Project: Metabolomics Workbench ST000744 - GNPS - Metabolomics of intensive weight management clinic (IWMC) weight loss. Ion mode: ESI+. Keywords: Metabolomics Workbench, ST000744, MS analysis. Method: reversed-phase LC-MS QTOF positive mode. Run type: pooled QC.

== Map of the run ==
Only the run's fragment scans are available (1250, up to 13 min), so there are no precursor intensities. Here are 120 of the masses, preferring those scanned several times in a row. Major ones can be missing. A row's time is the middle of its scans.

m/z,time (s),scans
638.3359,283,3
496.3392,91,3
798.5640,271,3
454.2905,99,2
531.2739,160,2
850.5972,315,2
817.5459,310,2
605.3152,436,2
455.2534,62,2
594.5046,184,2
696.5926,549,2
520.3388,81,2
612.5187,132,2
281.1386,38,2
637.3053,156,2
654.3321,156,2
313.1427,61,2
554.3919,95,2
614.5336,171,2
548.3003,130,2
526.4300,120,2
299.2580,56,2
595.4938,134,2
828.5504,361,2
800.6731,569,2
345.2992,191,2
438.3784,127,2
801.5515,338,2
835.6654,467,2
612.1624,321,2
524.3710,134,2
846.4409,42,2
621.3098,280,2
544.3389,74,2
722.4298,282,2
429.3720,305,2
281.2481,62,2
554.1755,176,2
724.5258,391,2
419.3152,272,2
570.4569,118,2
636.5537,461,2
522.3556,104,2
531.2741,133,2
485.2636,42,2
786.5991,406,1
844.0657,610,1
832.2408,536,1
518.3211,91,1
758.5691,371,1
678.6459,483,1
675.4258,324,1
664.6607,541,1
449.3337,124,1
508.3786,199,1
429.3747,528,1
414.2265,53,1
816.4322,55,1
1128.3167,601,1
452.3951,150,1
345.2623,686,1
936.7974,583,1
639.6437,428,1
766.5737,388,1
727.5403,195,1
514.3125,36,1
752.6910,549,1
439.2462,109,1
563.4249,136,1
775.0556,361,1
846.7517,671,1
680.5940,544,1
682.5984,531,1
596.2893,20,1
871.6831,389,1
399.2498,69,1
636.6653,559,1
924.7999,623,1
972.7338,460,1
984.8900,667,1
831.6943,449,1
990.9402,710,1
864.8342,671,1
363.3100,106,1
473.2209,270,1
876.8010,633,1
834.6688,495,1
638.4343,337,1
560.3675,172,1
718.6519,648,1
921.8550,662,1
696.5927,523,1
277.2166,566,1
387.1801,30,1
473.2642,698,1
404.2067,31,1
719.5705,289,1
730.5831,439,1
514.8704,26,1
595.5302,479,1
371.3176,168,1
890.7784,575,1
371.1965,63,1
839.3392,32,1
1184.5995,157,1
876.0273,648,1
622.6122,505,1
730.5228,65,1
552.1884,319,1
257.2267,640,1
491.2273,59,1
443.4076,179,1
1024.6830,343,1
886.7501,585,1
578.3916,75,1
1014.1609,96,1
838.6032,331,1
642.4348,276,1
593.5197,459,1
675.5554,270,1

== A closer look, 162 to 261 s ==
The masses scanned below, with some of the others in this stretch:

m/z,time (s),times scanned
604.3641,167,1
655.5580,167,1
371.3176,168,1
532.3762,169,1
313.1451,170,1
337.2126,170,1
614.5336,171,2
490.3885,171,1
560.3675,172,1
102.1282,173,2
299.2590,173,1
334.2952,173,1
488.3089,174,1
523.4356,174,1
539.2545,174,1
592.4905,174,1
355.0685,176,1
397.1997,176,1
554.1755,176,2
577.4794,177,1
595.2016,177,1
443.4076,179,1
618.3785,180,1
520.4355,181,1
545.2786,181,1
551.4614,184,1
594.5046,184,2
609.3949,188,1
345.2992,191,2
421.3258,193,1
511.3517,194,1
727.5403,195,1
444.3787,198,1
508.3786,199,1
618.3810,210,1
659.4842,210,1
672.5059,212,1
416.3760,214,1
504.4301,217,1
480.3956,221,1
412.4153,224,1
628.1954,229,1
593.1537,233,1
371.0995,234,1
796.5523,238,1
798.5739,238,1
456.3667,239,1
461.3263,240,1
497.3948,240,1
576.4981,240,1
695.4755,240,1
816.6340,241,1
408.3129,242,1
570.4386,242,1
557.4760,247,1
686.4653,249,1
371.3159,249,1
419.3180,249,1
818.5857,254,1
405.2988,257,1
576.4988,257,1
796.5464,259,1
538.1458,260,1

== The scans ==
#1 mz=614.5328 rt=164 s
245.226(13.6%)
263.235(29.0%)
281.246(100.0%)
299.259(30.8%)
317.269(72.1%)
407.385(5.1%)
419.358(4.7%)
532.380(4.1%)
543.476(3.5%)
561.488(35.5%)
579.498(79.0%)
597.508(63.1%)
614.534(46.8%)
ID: C36H72NO6+; most likely C36H68O6 as [M+NH4]+. No structure assigned. Estimated probability 0.90.
Annotated peaks:
  614.534: C36H72NO6+ (precursor)
  597.508: C36H69O6+ loss of NH3
  579.498: C36H67O5+ loss of H2O + NH3
  561.488: C36H65O4+ loss of 2 H2O + NH3
  317.269: C18H37O4+
  299.259: C18H35O3+
  245.226: C18H29+

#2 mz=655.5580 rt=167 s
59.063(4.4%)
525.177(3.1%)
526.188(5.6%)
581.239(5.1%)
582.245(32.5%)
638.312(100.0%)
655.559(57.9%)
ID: Ion formula probably C38H75N2O6+. Another ion of the same compound would help confirm this. Much of the strong signal is not assigned to this ion.

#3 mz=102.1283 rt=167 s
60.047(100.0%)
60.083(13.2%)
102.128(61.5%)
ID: Ion formula probably C6H16N+.

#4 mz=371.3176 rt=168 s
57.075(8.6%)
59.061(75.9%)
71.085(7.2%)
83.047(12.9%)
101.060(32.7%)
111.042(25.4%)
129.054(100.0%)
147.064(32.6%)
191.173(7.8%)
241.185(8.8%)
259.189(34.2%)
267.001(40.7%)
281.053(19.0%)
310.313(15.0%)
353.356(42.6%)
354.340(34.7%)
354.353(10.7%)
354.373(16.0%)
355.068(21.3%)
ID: Low-mass fragments fit 71.085 C5H11+, 59.061 C2H7N2+.

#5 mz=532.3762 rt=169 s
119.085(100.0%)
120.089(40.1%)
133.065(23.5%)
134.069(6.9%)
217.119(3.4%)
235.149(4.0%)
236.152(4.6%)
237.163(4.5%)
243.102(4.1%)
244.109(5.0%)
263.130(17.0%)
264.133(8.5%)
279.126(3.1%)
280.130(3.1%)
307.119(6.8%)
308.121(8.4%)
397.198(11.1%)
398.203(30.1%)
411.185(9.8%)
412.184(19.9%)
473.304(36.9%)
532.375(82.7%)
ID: Neutral losses: C3H9N to 473.304. Low-mass fragments fit 119.085 C9H11+.

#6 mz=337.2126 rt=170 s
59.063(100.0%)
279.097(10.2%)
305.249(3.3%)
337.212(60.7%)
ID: Ion formula probably C18H34KO3+. Another ion of the same compound would help confirm this. Much of the strong signal is not assigned to this ion.

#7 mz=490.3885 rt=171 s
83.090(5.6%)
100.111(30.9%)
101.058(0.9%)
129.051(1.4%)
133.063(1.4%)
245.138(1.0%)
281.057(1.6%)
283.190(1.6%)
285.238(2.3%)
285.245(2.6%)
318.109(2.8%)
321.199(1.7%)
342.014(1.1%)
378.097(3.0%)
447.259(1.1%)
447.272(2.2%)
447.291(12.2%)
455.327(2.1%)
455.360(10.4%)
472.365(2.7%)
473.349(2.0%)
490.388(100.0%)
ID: Ion formula probably C30H52NO4+. Estimated probability 0.66.
Annotated peaks:
  490.388: C30H52NO4+ (precursor)
  283.190: C16H27O4+
  100.111: C6H14N+

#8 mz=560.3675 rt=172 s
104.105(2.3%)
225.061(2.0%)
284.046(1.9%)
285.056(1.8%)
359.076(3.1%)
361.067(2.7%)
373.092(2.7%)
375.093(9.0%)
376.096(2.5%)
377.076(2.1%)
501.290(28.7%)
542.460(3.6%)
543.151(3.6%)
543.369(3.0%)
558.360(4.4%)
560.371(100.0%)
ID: Ion formula C27H56NNaO7P+; adduct and structure open. Another ion of the same compound would help confirm this.

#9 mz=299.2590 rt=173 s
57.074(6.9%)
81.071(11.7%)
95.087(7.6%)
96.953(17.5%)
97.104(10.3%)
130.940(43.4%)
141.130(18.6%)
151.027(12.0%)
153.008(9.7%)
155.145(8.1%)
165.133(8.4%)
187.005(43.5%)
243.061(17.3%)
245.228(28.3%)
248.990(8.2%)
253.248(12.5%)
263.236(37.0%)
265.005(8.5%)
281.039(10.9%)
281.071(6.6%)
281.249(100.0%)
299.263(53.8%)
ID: Neutral losses: H2O to 281.249, 3 H2O to 245.228.

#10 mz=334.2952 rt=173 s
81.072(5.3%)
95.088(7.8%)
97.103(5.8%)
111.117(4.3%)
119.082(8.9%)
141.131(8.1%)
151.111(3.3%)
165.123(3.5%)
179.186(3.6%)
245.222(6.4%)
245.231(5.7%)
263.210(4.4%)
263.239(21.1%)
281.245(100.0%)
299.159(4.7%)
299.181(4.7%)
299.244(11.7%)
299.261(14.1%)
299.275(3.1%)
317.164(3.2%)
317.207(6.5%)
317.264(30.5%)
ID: Ion formula probably C18H40NO4+. Another ion of the same compound would help confirm this.

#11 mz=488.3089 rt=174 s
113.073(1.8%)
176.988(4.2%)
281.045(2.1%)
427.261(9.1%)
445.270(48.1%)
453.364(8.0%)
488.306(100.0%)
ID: Ranked ion formulas (unconfirmed): C23H48NNaO6P+, score 0.29.

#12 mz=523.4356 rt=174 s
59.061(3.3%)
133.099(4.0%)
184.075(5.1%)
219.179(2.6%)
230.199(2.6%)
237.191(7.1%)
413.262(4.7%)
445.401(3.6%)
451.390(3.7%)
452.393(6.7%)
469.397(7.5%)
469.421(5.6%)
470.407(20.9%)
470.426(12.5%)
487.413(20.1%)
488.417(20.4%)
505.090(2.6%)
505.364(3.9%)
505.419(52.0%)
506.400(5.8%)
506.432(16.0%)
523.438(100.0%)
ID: Ion formula probably C32H59O5+. This scan alone may not settle the call.

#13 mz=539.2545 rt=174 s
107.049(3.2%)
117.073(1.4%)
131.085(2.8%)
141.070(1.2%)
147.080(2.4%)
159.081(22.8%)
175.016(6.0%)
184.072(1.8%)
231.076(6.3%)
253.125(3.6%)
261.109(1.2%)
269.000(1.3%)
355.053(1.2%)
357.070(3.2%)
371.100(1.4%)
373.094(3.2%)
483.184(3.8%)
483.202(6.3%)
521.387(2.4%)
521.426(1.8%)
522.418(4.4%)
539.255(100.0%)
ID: Low-mass fragments fit 141.070 C11H9+, 131.085 C10H11+.

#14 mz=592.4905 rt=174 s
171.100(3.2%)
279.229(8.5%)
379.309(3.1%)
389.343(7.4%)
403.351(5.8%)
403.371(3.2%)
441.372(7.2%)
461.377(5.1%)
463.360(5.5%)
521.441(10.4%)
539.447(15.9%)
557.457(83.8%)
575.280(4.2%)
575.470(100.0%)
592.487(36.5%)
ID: C36H66NO5+; most likely C36H62O5 as [M+NH4]+. No structure assigned. Estimated probability 0.90.
Annotated peaks:
  575.470: C36H63O5+ loss of NH3
  557.457: C36H61O4+ loss of H2O + NH3
  539.447: C36H59O3+ loss of 2 H2O + NH3
  521.441: C32H59NO4+•
  461.377: C33H49O+
  389.343: C26H45O2+

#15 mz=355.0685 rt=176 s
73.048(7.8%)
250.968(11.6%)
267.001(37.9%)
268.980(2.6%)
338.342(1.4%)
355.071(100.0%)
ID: Reads as siloxane background ion. Estimated probability 0.95.

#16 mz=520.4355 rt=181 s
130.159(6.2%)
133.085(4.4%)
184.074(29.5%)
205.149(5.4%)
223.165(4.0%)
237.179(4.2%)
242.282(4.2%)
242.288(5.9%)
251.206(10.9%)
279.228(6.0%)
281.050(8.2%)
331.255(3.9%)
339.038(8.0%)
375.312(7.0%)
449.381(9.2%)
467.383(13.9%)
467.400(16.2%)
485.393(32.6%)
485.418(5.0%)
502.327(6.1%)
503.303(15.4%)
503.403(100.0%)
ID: Low-mass fragments fit 130.159 C8H20N+. Ranked ion formulas (unconfirmed): C29H62NO4S+, score 0.22.

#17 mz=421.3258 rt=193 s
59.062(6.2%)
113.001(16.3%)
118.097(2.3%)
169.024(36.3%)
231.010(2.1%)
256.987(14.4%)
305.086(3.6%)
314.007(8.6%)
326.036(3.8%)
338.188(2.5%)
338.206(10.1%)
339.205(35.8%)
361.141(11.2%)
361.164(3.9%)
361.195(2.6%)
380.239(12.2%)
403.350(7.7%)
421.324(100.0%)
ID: Low-mass fragments fit 169.024 C6H5N2O4+, 118.097 C4H12N3O+.

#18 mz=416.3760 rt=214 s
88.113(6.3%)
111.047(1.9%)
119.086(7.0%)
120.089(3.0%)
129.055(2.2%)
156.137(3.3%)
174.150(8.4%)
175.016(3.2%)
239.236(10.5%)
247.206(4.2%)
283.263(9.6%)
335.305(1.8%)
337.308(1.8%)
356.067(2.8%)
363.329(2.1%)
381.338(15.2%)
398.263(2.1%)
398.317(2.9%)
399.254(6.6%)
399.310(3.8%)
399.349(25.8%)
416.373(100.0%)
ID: Neutral losses: NH3 to 399.349. Low-mass fragments fit 129.055 C6H9O3+, 119.086 C9H11+, 88.113 C5H14N+.

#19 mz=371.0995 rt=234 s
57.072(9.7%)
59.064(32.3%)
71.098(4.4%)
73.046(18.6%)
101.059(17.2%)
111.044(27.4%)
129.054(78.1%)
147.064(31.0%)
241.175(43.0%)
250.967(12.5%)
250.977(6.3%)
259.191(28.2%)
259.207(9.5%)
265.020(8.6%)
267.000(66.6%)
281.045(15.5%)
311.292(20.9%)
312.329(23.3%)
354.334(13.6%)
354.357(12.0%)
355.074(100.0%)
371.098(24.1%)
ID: Reads as siloxane background ion. Estimated probability 0.95.

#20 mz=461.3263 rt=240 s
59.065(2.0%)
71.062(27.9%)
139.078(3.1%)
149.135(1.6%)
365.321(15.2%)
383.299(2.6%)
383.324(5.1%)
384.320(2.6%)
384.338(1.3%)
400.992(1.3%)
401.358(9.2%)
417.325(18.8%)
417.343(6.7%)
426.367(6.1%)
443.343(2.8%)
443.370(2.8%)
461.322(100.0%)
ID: Ion formula probably C26H46NaO5+. Another ion of the same compound would help confirm this.

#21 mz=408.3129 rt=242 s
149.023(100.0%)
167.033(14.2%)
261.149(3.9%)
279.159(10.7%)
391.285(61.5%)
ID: C24H42NO4+; most likely C24H38O4 as [M+NH4]+. No structure assigned. Estimated probability 0.87. Class: Benzene and substituted derivatives.
Annotated peaks:
  391.285: C24H39O4+ loss of NH3
  279.159: C16H23O4+
  167.033: C8H7O4+
  149.023: C8H5O3+

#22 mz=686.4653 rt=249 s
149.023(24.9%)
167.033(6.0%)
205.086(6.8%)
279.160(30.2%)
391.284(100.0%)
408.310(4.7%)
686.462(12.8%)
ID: Ranked ion formulas (unconfirmed): C40H64NO8+, score 0.13.

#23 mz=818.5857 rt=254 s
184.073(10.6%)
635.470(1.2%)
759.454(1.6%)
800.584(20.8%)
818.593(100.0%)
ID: Ion formula probably C44H85NO10P+. This scan alone may not settle the call. Estimated probability 0.73.
Annotated peaks:
  818.593: C44H85NO10P+ (precursor)
  800.584: C44H83NO9P+ loss of H2O
  184.073: C5H15NO4P+

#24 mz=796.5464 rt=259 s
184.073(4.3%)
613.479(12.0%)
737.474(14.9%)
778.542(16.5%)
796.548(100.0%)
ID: Ion formula probably C44H79NO9P+. Estimated probability 0.58.
Annotated peaks:
  796.548: C44H79NO9P+ (precursor)
  778.542: C44H77NO8P+ loss of H2O
  737.474: C41H70O9P+ loss of C3H9N
  184.073: C5H15NO4P+

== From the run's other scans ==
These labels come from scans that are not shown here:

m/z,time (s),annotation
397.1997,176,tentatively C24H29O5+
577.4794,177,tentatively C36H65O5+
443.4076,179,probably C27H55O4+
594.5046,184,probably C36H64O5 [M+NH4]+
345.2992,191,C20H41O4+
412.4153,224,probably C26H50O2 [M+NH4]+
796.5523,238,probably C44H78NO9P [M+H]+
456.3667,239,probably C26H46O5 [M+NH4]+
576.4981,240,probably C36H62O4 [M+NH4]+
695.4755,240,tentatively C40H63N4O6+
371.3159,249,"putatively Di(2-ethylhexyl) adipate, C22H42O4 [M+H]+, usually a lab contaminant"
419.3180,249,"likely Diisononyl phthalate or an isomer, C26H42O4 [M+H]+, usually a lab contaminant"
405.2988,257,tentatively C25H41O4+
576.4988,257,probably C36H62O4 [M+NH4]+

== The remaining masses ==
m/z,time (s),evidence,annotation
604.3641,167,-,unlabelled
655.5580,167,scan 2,tentatively C38H75N2O6+ (the spectrum may be mixed)
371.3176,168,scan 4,unlabelled
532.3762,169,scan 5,unlabelled
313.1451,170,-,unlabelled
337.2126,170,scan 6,tentatively C18H34KO3+ (the spectrum may be mixed)
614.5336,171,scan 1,probably C36H68O6 [M+NH4]+
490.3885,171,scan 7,tentatively C30H52NO4+
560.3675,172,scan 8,probably C27H56NNaO7P+
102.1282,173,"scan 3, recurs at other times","tentatively C6H16N+ (perhaps background, or a peak's tail)"
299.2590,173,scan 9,unlabelled
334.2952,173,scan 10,tentatively C18H40NO4+
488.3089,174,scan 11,unlabelled
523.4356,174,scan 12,tentatively C32H59O5+
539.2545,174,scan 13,unlabelled
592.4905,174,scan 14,probably C36H62O5 [M+NH4]+
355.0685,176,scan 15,probably a siloxane background ion
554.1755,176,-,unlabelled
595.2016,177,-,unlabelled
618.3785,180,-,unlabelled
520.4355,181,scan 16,unlabelled
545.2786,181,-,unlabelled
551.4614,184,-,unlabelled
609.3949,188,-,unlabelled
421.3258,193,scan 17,unlabelled
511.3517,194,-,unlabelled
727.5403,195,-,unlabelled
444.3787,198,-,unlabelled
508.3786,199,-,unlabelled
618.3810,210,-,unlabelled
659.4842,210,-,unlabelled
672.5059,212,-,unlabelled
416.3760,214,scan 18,unlabelled
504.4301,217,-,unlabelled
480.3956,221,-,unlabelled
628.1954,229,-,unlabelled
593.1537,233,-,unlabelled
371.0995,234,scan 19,probably a siloxane background ion
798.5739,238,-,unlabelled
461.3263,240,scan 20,tentatively C26H46NaO5+
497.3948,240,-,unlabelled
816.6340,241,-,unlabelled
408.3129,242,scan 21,probably C24H38O4 [M+NH4]+
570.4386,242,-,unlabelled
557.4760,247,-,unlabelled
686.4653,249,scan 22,unlabelled
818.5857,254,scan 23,tentatively C44H85NO10P+
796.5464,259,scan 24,tentatively C44H79NO9P+
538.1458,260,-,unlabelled